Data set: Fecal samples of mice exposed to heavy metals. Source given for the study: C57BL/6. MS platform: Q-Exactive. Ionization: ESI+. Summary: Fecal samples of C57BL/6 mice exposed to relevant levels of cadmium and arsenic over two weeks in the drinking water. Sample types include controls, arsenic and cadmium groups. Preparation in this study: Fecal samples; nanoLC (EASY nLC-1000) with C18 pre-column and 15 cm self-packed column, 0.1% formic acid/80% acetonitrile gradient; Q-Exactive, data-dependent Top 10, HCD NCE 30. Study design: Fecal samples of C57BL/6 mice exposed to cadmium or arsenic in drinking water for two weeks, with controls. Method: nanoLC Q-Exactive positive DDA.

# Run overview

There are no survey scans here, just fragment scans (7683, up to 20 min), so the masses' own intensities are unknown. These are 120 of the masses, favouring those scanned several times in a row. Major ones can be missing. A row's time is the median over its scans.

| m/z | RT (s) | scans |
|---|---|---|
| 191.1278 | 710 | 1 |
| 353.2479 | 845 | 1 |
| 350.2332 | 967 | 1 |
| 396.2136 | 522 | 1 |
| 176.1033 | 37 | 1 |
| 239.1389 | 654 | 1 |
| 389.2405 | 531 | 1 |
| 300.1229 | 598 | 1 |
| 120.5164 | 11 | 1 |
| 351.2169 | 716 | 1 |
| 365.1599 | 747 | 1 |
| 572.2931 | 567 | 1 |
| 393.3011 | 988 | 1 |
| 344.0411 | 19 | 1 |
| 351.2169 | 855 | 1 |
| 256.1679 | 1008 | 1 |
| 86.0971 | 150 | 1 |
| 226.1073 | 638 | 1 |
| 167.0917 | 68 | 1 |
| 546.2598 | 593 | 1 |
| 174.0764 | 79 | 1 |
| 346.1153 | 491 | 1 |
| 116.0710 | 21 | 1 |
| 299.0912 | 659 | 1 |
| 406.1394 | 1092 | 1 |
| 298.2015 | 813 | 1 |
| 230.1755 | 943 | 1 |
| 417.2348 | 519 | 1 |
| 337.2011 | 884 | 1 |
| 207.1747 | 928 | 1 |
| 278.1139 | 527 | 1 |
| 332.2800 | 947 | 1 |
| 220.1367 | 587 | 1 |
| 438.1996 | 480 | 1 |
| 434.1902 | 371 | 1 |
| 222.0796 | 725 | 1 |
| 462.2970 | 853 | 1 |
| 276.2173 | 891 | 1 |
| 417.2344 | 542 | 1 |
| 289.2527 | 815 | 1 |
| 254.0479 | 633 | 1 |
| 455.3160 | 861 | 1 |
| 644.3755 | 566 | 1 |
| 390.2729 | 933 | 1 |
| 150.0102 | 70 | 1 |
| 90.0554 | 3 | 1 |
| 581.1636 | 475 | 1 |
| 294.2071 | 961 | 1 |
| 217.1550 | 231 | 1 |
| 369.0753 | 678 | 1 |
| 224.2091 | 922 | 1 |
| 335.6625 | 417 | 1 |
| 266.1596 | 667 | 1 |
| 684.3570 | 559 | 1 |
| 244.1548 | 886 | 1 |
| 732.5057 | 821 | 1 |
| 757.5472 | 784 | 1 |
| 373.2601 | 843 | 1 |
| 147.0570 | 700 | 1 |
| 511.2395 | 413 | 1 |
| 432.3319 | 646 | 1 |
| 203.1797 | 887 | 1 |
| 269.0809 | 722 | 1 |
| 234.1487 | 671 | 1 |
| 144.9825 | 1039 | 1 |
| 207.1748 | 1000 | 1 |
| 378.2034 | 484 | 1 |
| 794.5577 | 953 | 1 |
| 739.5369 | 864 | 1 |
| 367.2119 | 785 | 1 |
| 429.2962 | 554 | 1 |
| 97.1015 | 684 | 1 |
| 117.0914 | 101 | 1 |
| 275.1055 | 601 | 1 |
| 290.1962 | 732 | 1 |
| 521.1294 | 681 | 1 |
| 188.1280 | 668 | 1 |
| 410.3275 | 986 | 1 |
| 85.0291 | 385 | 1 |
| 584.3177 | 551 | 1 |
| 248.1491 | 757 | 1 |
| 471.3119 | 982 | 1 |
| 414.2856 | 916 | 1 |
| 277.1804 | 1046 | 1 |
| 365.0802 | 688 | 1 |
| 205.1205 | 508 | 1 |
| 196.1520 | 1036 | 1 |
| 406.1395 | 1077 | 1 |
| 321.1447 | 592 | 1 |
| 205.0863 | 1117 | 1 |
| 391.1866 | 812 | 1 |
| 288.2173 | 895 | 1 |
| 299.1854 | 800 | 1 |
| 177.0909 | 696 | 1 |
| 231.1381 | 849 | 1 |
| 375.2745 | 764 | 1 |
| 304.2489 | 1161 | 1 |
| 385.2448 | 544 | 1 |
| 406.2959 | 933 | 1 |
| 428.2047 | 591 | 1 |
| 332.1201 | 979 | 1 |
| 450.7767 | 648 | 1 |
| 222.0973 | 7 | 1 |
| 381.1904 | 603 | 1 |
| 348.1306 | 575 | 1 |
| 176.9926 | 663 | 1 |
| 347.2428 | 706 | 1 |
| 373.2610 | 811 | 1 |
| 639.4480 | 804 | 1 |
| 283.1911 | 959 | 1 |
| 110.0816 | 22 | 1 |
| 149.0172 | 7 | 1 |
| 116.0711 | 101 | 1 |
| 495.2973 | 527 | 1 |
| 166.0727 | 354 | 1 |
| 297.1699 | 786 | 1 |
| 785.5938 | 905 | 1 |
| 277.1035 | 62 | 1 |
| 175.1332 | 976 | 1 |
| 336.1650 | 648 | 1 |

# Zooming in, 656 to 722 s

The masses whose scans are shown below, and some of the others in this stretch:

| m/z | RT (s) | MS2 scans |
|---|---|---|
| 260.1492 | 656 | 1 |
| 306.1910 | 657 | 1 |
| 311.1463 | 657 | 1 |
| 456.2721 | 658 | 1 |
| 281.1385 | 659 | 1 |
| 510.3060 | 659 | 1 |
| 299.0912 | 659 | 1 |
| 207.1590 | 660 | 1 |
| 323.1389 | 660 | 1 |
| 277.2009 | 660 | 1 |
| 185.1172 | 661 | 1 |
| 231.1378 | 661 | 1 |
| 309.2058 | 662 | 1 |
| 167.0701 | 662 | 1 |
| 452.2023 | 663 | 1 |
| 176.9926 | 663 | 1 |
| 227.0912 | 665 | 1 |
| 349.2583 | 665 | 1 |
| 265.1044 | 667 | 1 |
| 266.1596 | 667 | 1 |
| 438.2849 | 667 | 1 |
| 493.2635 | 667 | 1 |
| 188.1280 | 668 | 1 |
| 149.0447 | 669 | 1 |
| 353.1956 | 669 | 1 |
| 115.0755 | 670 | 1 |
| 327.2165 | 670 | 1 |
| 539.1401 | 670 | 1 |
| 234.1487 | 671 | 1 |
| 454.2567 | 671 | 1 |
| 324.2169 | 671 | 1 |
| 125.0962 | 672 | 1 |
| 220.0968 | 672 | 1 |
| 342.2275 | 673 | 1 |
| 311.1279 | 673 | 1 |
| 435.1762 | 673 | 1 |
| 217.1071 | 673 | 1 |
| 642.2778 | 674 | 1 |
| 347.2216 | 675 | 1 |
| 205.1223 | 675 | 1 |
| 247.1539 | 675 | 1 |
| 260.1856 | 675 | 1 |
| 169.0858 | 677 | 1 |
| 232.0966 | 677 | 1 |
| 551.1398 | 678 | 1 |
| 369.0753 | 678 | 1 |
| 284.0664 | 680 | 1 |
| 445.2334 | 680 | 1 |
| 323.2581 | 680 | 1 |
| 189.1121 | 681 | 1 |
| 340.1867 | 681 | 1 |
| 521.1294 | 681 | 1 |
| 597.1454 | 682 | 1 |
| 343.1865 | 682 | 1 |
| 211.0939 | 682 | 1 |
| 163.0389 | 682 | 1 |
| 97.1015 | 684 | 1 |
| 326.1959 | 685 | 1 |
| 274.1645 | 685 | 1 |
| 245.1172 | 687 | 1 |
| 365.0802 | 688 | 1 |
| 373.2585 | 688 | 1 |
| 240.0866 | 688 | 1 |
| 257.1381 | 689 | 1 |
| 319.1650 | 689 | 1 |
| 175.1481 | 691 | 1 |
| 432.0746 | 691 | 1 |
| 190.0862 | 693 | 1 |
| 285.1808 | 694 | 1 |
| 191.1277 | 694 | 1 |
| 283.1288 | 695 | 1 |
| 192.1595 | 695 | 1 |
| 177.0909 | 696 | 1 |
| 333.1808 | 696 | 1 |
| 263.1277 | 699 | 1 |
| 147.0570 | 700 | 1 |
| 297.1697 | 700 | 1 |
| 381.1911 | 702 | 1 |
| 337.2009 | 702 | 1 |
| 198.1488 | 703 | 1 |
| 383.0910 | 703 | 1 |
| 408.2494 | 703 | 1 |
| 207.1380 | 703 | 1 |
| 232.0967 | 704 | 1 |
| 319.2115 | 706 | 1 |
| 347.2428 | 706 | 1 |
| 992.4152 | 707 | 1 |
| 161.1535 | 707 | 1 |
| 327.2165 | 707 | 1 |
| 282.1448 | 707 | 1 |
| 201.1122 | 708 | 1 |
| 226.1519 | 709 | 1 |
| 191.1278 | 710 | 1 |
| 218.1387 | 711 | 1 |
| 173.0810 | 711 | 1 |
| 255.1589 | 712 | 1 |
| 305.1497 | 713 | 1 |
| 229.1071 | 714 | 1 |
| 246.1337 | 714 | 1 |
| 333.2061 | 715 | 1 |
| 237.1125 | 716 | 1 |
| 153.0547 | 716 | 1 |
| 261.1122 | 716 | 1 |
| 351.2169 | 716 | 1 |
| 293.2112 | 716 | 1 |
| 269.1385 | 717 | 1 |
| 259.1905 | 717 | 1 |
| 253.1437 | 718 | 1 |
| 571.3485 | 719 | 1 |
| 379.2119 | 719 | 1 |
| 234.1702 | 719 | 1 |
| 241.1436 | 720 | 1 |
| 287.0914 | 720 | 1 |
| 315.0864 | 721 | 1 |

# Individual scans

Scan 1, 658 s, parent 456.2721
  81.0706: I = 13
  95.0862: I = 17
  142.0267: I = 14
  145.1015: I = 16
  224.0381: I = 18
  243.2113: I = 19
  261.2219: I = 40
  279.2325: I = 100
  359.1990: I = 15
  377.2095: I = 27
Formula candidates: C20H43NO8P+ 0.74; C22H38N3O7+ 0.13. The first would be C20H42NO8P as [M+H]+. Assuming C20H43NO8P+: peaks explained: 377.2095 C18H34O6P+, 359.1990 C18H32O5P+, 279.2325 C18H31O2+, 261.2219 C18H29O+, 243.2113 C18H27+, 145.1015 C11H13+, 142.0267 C2H9NO4P+, 95.0862 C7H11+, 81.0706 C6H9+. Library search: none.

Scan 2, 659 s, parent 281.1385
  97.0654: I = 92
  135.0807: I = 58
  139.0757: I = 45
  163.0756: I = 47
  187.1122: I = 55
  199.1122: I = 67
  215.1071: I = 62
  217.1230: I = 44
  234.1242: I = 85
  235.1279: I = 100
Mass differences fit CH2O2 + H2O to 217.1230, C6H10O4 to 135.0807. By mass alone: 97.0654 C6H9O+. Formula: undetermined. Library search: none.

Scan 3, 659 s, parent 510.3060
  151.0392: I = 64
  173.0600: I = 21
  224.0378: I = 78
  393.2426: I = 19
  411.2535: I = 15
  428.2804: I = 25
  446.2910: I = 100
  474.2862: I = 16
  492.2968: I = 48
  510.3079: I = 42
Mass differences fit H2O to 492.2968, 2 H2O to 474.2862, CH2O2 + H2O to 446.2910. Formula candidates: C25H45NNaO8+ 0.26. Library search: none.

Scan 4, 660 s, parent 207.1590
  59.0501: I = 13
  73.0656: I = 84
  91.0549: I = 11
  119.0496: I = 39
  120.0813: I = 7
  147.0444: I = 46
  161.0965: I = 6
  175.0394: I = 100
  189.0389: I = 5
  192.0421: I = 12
Best ion formula, uncertain: C10H23O4+. The call may need more than this one scan. Some main peaks are unassigned, so the spectrum may be mixed.

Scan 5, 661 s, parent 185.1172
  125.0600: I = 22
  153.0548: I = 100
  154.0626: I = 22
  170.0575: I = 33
The ion is C10H17O3+. Some main peaks are unassigned, so the spectrum may be mixed.

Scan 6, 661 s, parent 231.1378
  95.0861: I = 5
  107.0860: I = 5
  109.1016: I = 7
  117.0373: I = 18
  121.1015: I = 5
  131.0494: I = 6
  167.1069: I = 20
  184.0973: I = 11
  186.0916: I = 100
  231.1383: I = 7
The ion is C15H19O2+. A better scan would help confirm this. Some main peaks are unassigned, so the spectrum may be mixed.

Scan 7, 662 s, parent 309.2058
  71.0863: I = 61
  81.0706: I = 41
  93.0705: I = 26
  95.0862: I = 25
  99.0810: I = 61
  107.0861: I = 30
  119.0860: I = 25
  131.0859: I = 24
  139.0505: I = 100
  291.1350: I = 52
The ion is C18H29O4+.
Fragment ions: 131.0859 = C10H11+; 119.0860 = C9H11+; 107.0861 = C8H11+; 99.0810 = C6H11O+; 95.0862 = C7H11+; 93.0705 = C7H9+; 81.0706 = C6H9+; 71.0863 = C5H11+

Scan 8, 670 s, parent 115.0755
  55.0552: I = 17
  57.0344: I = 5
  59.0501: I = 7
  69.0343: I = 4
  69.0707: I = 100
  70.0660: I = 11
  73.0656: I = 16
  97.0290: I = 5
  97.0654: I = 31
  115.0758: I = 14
Mass differences fit H2O to 97.0654, C2H2O to 73.0656, CH2O2 to 69.0707, C2H4O2 to 55.0552. By mass alone: 97.0654 C6H9O+, 73.0656 C4H9O+, 70.0660 C4H8N+, 69.0707 C5H9+, 59.0501 C3H7O+, 57.0344 C3H5O+, 55.0552 C4H7+. Formula: undetermined. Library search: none.

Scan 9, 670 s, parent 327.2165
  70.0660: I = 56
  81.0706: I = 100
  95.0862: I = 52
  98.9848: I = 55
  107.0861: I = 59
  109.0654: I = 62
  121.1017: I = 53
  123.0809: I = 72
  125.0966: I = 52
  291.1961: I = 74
Mass differences fit 2 H2O to 291.1961. By mass alone: 121.1017 C9H13+, 109.0654 C7H9O+, 107.0861 C8H11+, 95.0862 C7H11+, 81.0706 C6H9+, 70.0660 C4H8N+. Formula: undetermined. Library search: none.

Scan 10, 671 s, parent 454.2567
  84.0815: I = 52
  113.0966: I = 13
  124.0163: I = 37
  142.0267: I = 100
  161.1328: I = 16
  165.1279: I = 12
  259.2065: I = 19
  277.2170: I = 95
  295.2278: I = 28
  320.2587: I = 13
By mass alone: 161.1328 C12H17+, 113.0966 C7H13O+, 84.0815 C5H10N+. Formula candidates: C20H41NO8P+ 0.33. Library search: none.

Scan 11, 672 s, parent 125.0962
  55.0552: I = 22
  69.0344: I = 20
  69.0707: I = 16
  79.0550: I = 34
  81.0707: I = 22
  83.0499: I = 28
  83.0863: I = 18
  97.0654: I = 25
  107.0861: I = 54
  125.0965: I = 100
C8H13O+; most likely C8H12O as [M+H]+. No structure assigned.
Fragment ions: 125.0965 = precursor; 107.0861 = C8H11+; 97.0654 = C6H9O+; 83.0863 = C6H11+; 83.0499 = C5H7O+; 81.0707 = C6H9+; 79.0550 = C6H7+; 69.0707 = C5H9+; 69.0344 = C4H5O+; 55.0552 = C4H7+
Structure candidates for C8H12O [M+H]+, most likely first: 5% 2,4-dimethylcyclohex-2-en-1-one, CC1=CC(C)CCC1=O; 5% 3,4-dimethylcyclohex-2-en-1-one, CC1=CC(=O)CCC1C; 3% 1-(5-methylcyclopenten-1-yl)ethanone, CC(=O)C1=CCCC1C; 3% 2,3-Dimethyl-2-cyclohexen-1-one, CC1=C(C)C(=O)CCC1; 84% not listed

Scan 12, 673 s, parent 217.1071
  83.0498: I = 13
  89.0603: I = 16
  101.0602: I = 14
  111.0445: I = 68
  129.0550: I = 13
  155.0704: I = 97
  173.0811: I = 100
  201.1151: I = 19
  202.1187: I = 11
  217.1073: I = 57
Tentatively Lactone G (AA-DEG), O=C1CCCCC(=O)OCCOCCO1 (C10H16O5, [M+H]+).
Fragment ions: 217.1073 = precursor; 173.0811 = C8H13O4+; 155.0704 = C8H11O3+; 129.0550 = C6H9O3+; 111.0445 = C6H7O2+; 101.0602 = C5H9O2+; 89.0603 = C4H9O2+; 83.0498 = C5H7O+
Structure candidates for C10H16O5 [M+H]+, most likely first: 60% Lactone G (AA-DEG), O=C1CCCCC(=O)OCCOCCO1; 40% not listed

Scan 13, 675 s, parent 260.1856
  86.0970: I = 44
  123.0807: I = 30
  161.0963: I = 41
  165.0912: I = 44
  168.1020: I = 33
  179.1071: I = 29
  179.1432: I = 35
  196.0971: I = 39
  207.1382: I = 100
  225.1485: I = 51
Best ion formula, uncertain: C13H26NO4+.
Fragment ions: 225.1485 = C13H21O3+; 207.1382 = C13H19O2+; 179.1432 = C12H19O+; 179.1071 = C11H15O2+; 165.0912 = C10H13O2+; 161.0963 = C11H13O+; 123.0807 = C8H11O+

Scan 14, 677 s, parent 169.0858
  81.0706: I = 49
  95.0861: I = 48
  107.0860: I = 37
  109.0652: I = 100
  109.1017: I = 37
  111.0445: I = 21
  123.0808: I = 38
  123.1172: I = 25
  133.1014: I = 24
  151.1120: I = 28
C9H13O3+; most likely C9H12O3 as [M+H]+. No structure assigned. A better scan would help confirm this.
Fragment ions: 123.0808 = C8H11O+; 111.0445 = C6H7O2+; 109.0652 = C7H9O+; 107.0860 = C8H11+; 95.0861 = C7H11+; 81.0706 = C6H9+

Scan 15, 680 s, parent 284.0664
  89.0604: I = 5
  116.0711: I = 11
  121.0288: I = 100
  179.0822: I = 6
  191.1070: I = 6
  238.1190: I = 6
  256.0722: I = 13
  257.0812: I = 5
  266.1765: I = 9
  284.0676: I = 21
Mass differences fit CO to 256.0722. By mass alone: 116.0711 C5H10NO2+, 89.0604 C4H9O2+. Formula candidates: C14H10N3O4+ 0.11. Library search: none.

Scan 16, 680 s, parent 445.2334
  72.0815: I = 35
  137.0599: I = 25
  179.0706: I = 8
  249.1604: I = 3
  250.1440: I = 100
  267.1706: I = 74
Tentatively JBIR-94, COc1cc(CCC(=O)NCCCCNC(=O)CCc2ccc(O)c(OC)c2)ccc1O (C24H32N2O6, [M+H]+).
Fragment ions: 267.1706 = C14H23N2O3+; 250.1440 = C14H20NO3+; 179.0706 = C10H11O3+; 137.0599 = C8H9O2+; 72.0815 = C4H10N+
Structure candidates for C24H32N2O6 [M+H]+, most likely first: 70% JBIR-94, COc1cc(CCC(=O)NCCCCNC(=O)CCc2ccc(O)c(OC)c2)ccc1O; 30% not listed

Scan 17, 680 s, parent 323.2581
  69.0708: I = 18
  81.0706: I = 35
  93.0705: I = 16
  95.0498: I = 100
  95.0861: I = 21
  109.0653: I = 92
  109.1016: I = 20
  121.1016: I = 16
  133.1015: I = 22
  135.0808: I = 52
By mass alone: 133.1015 C10H13+, 121.1016 C9H13+, 109.1016 C8H13+, 109.0653 C7H9O+, 95.0861 C7H11+, 95.0498 C6H7O+, 93.0705 C7H9+, 81.0706 C6H9+, 69.0708 C5H9+. Formula: undetermined. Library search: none.

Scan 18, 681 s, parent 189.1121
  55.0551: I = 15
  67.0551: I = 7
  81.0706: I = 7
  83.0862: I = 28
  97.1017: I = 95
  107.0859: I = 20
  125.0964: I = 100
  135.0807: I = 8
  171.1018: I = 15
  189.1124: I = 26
Azelaic acid, C9H16O4, [M+H]+, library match (level 2). SMILES O=C(O)CCCCCCCC(=O)O In shorthand, FA 9:1;O2.
Fragment ions: 189.1124 = precursor; 171.1018 = C9H15O3+; 135.0807 = C9H11O+; 125.0964 = C8H13O+; 107.0859 = C8H11+; 97.1017 = C7H13+; 83.0862 = C6H11+; 81.0706 = C6H9+; 67.0551 = C5H7+; 55.0551 = C4H7+

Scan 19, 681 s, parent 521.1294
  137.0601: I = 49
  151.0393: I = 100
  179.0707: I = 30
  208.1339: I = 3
Best ion formula, uncertain: C24H25O13+.
Fragment ions: 179.0707 = C10H11O3+; 151.0393 = C8H7O3+; 137.0601 = C8H9O2+

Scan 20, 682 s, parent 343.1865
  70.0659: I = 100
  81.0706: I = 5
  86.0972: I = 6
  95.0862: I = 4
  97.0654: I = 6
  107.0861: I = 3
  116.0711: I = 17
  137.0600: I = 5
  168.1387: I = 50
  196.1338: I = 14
C16H27N2O6+; most likely C16H26N2O6 as [M+H]+. No structure assigned. A better scan would help confirm this.
Fragment ions: 196.1338 = C11H18NO2+; 168.1387 = C10H18NO+; 137.0600 = C8H9O2+; 116.0711 = C5H10NO2+; 97.0654 = C6H9O+; 86.0972 = C5H12N+; 81.0706 = C6H9+; 70.0659 = C4H8N+

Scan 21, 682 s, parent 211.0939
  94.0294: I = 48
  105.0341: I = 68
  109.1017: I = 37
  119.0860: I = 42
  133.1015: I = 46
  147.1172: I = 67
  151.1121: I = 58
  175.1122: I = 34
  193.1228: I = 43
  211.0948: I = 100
Appears at about the same time as scan 18, and the two masses fit one molecule, C9H16O4, as [M+H]+ there and [M+Na]+ here. That would make the ion C9H16NaO4+.
Fragment ions: 211.0948 = precursor; 119.0860 = C9H11+; 109.1017 = C8H13+; 105.0341 = C7H5O+

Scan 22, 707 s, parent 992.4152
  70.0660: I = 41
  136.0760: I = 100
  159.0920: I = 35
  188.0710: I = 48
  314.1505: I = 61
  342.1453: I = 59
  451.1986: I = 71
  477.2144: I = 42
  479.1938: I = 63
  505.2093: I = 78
Formula C50H57N9O13, ion [M+H]+. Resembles Legumenin (CC(C)C1NC(=O)C2NC(=O)C(Cc3ccc(O)cc3)NC(=O)C3CCCN3C(=O)C3CC(Oc4ccc(cc4)CC(NC1=O)C(=O)NC(C(C)O)C(=O)NC(C(=O)O)Cc1cn2c2ccccc12)C(=O)N3) but not peak for peak; possibly an isomer.
Fragment ions: 314.1505 = C17H20N3O3+; 188.0710 = C11H10NO2+; 159.0920 = C10H11N2+; 136.0760 = C8H10NO+; 70.0660 = C4H8N+

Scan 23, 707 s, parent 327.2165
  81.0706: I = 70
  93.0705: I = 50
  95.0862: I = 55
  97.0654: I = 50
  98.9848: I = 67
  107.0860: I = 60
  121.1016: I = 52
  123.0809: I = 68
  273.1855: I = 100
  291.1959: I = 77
The ion is C18H31O5+.
Fragment ions: 291.1959 = C18H27O3+; 273.1855 = C18H25O2+; 123.0809 = C8H11O+; 121.1016 = C9H13+; 107.0860 = C8H11+; 97.0654 = C6H9O+; 95.0862 = C7H11+; 93.0705 = C7H9+; 81.0706 = C6H9+

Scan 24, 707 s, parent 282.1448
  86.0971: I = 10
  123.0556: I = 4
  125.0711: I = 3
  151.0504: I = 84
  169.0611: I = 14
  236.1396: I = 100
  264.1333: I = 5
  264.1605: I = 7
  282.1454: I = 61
C13H20N3O4+; most likely C13H19N3O4 as [M+H]+. No structure assigned.
Fragment ions: 282.1454 = precursor; 236.1396 = C12H18N3O2+; 169.0611 = C7H9N2O3+; 151.0504 = C7H7N2O2+; 123.0556 = C6H7N2O+; 86.0971 = C5H12N+
Structure candidates for C13H19N3O4 [M+H]+, most likely first: 12% CCC(C)C(NC(=O)c1cc(N)cc(N)c1O)C(=O)O (in silico); 88% not listed

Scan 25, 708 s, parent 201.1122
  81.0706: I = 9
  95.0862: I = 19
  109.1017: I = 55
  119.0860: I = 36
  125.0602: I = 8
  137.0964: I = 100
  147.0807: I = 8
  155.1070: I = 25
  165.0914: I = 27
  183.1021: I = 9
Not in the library, but it fragments like Azelaic acid (O=C(O)CCCCCCCC(=O)O) offset by +12.0000 = +C. Ion C10H17O4+, neutral C10H16O4. Treat the relationship as a lead only.
Fragment ions: 183.1021 = C10H15O3+; 165.0914 = C10H13O2+; 155.1070 = C9H15O2+; 147.0807 = C10H11O+; 137.0964 = C9H13O+; 119.0860 = C9H11+; 109.1017 = C8H13+; 95.0862 = C7H11+; 81.0706 = C6H9+

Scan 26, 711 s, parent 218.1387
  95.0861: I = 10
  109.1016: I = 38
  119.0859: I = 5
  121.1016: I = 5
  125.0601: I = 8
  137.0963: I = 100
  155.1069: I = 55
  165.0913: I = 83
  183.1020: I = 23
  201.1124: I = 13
The ion is C10H20NO4+.
Fragment ions: 201.1124 = C10H17O4+; 183.1020 = C10H15O3+; 165.0913 = C10H13O2+; 155.1069 = C9H15O2+; 137.0963 = C9H13O+; 125.0601 = C7H9O2+; 121.1016 = C9H13+; 119.0859 = C9H11+; 109.1016 = C8H13+; 95.0861 = C7H11+

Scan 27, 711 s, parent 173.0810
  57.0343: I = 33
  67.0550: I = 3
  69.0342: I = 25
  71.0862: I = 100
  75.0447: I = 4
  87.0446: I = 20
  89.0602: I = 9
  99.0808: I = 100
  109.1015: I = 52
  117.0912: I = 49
The ion is C8H13O4+.
Fragment ions: 117.0912 = C6H13O2+; 99.0808 = C6H11O+; 89.0602 = C4H9O2+; 87.0446 = C4H7O2+; 71.0862 = C5H11+; 69.0342 = C4H5O+; 57.0343 = C3H5O+

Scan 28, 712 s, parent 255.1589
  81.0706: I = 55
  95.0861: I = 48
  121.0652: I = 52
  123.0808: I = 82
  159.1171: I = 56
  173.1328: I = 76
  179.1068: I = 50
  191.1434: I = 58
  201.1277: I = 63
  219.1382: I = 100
C14H23O4+; most likely C14H22O4 as [M+H]+. No structure assigned.
Fragment ions: 219.1382 = C14H19O2+; 201.1277 = C14H17O+; 191.1434 = C13H19O+; 179.1068 = C11H15O2+; 173.1328 = C13H17+; 159.1171 = C12H15+; 123.0808 = C8H11O+; 121.0652 = C8H9O+; 95.0861 = C7H11+; 81.0706 = C6H9+

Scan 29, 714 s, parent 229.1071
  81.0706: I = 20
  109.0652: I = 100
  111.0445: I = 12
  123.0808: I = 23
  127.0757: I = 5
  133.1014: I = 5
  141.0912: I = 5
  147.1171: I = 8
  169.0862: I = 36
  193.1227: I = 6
C11H17O5+; most likely C11H16O5 as [M+H]+. No structure assigned.
Fragment ions: 169.0862 = C9H13O3+; 141.0912 = C8H13O2+; 133.1014 = C10H13+; 127.0757 = C7H11O2+; 123.0808 = C8H11O+; 111.0445 = C6H7O2+; 109.0652 = C7H9O+; 81.0706 = C6H9+

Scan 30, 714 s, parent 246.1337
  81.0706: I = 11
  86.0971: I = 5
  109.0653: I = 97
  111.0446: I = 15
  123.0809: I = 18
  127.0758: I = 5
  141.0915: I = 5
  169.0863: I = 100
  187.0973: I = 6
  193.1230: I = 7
Appears at about the same time as scan 29, and together they fit one molecule, C11H16O5, as [M+H]+ there and [M+NH4]+ here. The ion is then C11H20NO5+.
Fragment ions: 187.0973 = C9H15O4+; 169.0863 = C9H13O3+; 141.0915 = C8H13O2+; 127.0758 = C7H11O2+; 123.0809 = C8H11O+; 111.0446 = C6H7O2+; 109.0653 = C7H9O+; 81.0706 = C6H9+

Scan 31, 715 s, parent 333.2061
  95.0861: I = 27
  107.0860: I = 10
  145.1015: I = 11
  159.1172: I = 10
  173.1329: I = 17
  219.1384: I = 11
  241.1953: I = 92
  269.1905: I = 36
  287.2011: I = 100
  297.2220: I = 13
The ion is C20H29O4+.
Fragment ions: 287.2011 = C19H27O2+; 269.1905 = C19H25O+; 241.1953 = C18H25+; 219.1384 = C14H19O2+; 173.1329 = C13H17+; 159.1172 = C12H15+; 145.1015 = C11H13+; 107.0860 = C8H11+; 95.0861 = C7H11+

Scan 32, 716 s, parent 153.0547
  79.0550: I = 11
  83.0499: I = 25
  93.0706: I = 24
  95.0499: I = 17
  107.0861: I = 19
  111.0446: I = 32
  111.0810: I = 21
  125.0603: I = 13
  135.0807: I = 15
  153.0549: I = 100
The ion is C8H9O3+.
Fragment ions: 153.0549 = precursor; 125.0603 = C7H9O2+; 111.0446 = C6H7O2+; 95.0499 = C6H7O+; 83.0499 = C5H7O+; 79.0550 = C6H7+

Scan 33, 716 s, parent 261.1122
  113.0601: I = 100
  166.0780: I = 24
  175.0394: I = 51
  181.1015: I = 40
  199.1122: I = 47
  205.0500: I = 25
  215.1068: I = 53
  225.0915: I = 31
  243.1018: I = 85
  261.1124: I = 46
The ion is C15H17O4+.
Fragment ions: 261.1124 = precursor; 243.1018 = C15H15O3+; 225.0915 = C15H13O2+; 215.1068 = C14H15O2+; 205.0500 = C11H9O4+; 199.1122 = C14H15O+; 181.1015 = C14H13+; 175.0394 = C10H7O3+; 166.0780 = C13H10+•; 113.0601 = C6H9O2+

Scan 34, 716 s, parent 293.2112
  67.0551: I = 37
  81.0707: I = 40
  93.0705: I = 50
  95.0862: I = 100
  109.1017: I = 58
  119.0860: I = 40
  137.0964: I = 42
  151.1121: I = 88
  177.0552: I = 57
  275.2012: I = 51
The ion is C18H29O3+.
Fragment ions: 275.2012 = C18H27O2+; 151.1121 = C10H15O+; 137.0964 = C9H13O+; 119.0860 = C9H11+; 109.1017 = C8H13+; 95.0862 = C7H11+; 93.0705 = C7H9+; 81.0707 = C6H9+; 67.0551 = C5H7+

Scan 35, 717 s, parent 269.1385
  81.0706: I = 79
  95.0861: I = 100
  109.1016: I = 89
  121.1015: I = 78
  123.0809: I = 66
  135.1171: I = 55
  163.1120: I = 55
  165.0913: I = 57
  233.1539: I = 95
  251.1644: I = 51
The ion is C14H21O5+.
Fragment ions: 165.0913 = C10H13O2+; 163.1120 = C11H15O+; 135.1171 = C10H15+; 123.0809 = C8H11O+; 121.1015 = C9H13+; 109.1016 = C8H13+; 95.0861 = C7H11+; 81.0706 = C6H9+

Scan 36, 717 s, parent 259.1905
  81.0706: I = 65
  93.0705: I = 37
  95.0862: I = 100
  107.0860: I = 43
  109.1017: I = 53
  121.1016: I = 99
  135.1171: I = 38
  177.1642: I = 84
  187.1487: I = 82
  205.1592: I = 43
C14H27O4+; most likely C14H26O4 as [M+H]+. No structure assigned.
Fragment ions: 205.1592 = C14H21O+; 187.1487 = C14H19+; 177.1642 = C13H21+; 135.1171 = C10H15+; 121.1016 = C9H13+; 109.1017 = C8H13+; 107.0860 = C8H11+; 95.0862 = C7H11+; 93.0705 = C7H9+; 81.0706 = C6H9+

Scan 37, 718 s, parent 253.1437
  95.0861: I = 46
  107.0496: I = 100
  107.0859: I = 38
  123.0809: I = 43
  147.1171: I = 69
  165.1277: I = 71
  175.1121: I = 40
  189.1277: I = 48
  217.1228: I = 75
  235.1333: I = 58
The ion is C14H21O4+.
Fragment ions: 235.1333 = C14H19O3+; 217.1228 = C14H17O2+; 189.1277 = C13H17O+; 175.1121 = C12H15O+; 165.1277 = C11H17O+; 147.1171 = C11H15+; 123.0809 = C8H11O+; 107.0859 = C8H11+; 107.0496 = C7H7O+; 95.0861 = C7H11+

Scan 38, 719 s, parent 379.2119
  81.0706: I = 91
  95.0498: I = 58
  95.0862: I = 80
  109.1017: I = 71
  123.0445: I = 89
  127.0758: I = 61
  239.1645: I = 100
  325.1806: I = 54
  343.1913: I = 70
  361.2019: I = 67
Level 4: C21H30O6 | [M+H]+.
Fragment ions: 361.2019 = C21H29O5+; 343.1913 = C21H27O4+; 325.1806 = C21H25O3+; 239.1645 = C14H23O3+; 127.0758 = C7H11O2+; 123.0445 = C7H7O2+; 109.1017 = C8H13+; 95.0862 = C7H11+; 95.0498 = C6H7O+; 81.0706 = C6H9+

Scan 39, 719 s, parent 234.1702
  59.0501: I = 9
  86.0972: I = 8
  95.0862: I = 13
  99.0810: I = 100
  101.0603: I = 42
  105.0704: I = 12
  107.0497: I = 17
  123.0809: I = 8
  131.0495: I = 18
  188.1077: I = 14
C11H24NO4+; most likely C11H20O4 as [M+NH4]+. No structure assigned.
Fragment ions: 123.0809 = C8H11O+; 107.0497 = C7H7O+; 105.0704 = C8H9+; 101.0603 = C5H9O2+; 99.0810 = C6H11O+; 95.0862 = C7H11+; 59.0501 = C3H7O+

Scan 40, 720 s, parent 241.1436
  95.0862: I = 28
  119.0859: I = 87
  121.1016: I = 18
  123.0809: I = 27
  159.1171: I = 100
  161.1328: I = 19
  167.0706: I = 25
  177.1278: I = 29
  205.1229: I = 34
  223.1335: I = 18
C13H21O4+; most likely C13H20O4 as [M+H]+. No structure assigned.
Fragment ions: 223.1335 = C13H19O3+; 205.1229 = C13H17O2+; 177.1278 = C12H17O+; 167.0706 = C9H11O3+; 161.1328 = C12H17+; 159.1171 = C12H15+; 123.0809 = C8H11O+; 121.1016 = C9H13+; 119.0859 = C9H11+; 95.0862 = C7H11+

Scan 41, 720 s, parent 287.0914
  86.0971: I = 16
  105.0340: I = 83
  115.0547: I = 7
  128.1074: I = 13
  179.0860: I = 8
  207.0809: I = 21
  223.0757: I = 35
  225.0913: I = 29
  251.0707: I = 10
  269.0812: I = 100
C16H15O5+ fits the precursor's mass; [M+H]+ of C16H14O5. Structure not assigned.
Fragment ions: 269.0812 = C16H13O4+; 251.0707 = C16H11O3+; 225.0913 = C15H13O2+; 223.0757 = C15H11O2+; 207.0809 = C15H11O+; 179.0860 = C14H11+; 115.0547 = C9H7+; 105.0340 = C7H5O+

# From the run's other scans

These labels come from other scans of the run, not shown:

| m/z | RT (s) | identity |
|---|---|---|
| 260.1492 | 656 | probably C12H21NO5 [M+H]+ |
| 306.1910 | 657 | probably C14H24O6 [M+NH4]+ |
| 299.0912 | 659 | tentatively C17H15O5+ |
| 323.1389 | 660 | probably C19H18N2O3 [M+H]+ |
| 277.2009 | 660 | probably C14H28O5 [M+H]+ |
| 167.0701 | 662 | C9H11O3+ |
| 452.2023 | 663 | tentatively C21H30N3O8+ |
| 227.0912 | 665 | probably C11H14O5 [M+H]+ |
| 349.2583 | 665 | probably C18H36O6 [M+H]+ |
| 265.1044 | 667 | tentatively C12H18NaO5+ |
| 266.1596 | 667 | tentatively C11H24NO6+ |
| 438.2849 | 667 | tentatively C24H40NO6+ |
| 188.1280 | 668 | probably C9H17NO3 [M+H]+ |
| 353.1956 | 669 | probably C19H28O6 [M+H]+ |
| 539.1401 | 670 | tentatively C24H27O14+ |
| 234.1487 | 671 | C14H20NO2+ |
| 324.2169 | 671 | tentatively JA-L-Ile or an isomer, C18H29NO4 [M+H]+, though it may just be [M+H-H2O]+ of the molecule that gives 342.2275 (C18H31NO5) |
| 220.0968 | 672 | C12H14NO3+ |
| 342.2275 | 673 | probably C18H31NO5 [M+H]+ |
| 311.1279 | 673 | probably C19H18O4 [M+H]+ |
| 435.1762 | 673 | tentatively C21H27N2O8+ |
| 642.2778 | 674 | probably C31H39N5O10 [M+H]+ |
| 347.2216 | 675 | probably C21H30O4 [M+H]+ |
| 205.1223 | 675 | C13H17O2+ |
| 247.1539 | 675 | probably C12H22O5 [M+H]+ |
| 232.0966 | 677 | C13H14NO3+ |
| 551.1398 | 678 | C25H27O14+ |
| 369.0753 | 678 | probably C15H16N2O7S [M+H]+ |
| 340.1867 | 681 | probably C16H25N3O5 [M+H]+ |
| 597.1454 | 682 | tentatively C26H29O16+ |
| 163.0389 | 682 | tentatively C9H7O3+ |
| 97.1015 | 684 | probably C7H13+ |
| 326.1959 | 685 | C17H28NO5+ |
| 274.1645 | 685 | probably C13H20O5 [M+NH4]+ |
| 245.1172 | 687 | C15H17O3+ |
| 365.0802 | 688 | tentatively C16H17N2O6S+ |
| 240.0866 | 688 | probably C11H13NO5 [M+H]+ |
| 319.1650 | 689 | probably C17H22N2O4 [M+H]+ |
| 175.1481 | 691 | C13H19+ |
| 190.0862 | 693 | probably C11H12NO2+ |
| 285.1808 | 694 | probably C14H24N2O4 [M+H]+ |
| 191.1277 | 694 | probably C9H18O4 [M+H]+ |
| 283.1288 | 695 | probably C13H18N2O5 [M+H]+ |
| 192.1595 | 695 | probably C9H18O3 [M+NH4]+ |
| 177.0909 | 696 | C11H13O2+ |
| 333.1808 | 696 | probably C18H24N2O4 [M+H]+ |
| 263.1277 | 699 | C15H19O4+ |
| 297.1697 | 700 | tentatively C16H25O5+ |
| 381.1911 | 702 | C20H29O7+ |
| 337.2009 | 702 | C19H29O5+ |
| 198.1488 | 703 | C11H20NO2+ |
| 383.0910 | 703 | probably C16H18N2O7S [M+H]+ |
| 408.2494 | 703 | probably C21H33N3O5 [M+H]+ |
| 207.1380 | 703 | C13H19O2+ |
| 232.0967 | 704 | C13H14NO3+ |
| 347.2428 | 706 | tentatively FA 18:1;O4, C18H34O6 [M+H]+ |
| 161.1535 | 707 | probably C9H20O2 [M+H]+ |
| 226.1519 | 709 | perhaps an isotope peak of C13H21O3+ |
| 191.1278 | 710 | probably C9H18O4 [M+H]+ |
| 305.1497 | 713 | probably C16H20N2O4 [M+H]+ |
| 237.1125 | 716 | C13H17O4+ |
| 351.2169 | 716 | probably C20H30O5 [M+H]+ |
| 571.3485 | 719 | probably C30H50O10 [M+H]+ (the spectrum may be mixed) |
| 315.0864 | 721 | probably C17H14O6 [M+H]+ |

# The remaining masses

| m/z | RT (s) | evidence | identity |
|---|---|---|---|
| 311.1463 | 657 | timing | probably [M+Na]+ of the molecule that gives 306.1910 (C14H24O6) |
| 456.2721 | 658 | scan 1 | unlabelled |
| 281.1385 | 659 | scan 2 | unlabelled |
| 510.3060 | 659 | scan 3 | unlabelled |
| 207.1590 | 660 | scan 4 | tentatively C10H23O4+ (the spectrum may be mixed) |
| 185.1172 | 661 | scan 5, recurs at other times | probably C10H17O3+ (the spectrum may be mixed) (perhaps background, or a peak's tail) |
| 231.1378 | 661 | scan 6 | probably C15H19O2+ (the spectrum may be mixed) |
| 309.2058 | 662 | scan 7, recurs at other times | C18H29O4+ (perhaps background, or a peak's tail) |
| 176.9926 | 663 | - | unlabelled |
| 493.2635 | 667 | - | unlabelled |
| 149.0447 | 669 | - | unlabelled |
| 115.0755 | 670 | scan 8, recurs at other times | unlabelled (perhaps background, or a peak's tail) |
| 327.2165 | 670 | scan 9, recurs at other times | unlabelled (perhaps background, or a peak's tail) |
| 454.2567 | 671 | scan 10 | unlabelled |
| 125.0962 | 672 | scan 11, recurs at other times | probably C8H12O [M+H]+ (perhaps background, or a peak's tail) |
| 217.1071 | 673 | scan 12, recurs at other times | tentatively Lactone G (AA-DEG), C10H16O5 [M+H]+, usually a lab contaminant (perhaps background, or a peak's tail) |
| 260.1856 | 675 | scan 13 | tentatively C13H26NO4+ |
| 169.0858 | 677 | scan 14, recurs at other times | probably C9H12O3 [M+H]+ (perhaps background, or a peak's tail) |
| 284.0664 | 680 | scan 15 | unlabelled |
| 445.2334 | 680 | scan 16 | tentatively JBIR-94, C24H32N2O6 [M+H]+ |
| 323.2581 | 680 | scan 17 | unlabelled |
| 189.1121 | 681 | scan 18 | putatively Azelaic acid, C9H16O4 [M+H]+ |
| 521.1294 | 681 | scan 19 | tentatively C24H25O13+ |
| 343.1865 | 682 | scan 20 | probably C16H26N2O6 [M+H]+ |
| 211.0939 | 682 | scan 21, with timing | probably [M+Na]+ of the molecule that gives 189.1121 (putatively Azelaic acid) |
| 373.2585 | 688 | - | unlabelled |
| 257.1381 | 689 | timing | probably [M+H]+ of the molecule that gives 274.1645 (C13H20O5) |
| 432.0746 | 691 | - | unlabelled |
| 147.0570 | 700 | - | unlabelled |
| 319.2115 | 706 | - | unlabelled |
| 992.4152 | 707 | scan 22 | tentatively Legumenin or an isomer, C50H57N9O13 [M+H]+ |
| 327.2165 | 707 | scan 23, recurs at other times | C18H31O5+ (perhaps background, or a peak's tail) |
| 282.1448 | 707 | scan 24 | probably C13H19N3O4 [M+H]+ |
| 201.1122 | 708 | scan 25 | C10H17O4+ |
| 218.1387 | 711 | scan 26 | C10H20NO4+ |
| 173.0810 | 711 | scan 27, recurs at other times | C8H13O4+ (perhaps background, or a peak's tail) |
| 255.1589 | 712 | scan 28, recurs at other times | probably C14H22O4 [M+H]+ (perhaps background, or a peak's tail) |
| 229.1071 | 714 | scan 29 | probably C11H16O5 [M+H]+ |
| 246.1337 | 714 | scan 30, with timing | probably [M+NH4]+ of the molecule that gives 229.1071 (C11H16O5) |
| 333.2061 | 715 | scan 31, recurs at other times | C20H29O4+ (perhaps background, or a peak's tail) |
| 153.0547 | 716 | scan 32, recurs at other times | C8H9O3+ (perhaps background, or a peak's tail) |
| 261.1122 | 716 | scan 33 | C15H17O4+ |
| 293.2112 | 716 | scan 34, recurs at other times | C18H29O3+ (perhaps background, or a peak's tail) |
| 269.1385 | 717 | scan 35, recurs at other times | C14H21O5+ (perhaps background, or a peak's tail) |
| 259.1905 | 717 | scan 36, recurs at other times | probably C14H26O4 [M+H]+ (perhaps background, or a peak's tail) |
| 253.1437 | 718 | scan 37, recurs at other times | C14H21O4+ (perhaps background, or a peak's tail) |
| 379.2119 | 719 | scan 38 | probably C21H30O6 [M+H]+ |
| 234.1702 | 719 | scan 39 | probably C11H20O4 [M+NH4]+ |
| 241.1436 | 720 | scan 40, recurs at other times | probably C13H20O4 [M+H]+ (perhaps background, or a peak's tail) |
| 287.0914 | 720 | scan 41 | probably C16H14O5 [M+H]+ |

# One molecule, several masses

- At 657 s, 2 masses probably come from one molecule, C14H24O6: 306.1910 [M+NH4]+ and 311.1463 [M+Na]+.
- At 681 s, 2 masses probably come from one molecule, putatively Azelaic acid (C9H16O4): 189.1121 [M+H]+ and 211.0939 [M+Na]+.
- At 685 s, 2 masses probably come from one molecule, C13H20O5: 274.1645 [M+NH4]+ and 257.1381 [M+H]+.
- At 714 s, 2 masses probably come from one molecule, C11H16O5: 229.1071 [M+H]+ and 246.1337 [M+NH4]+.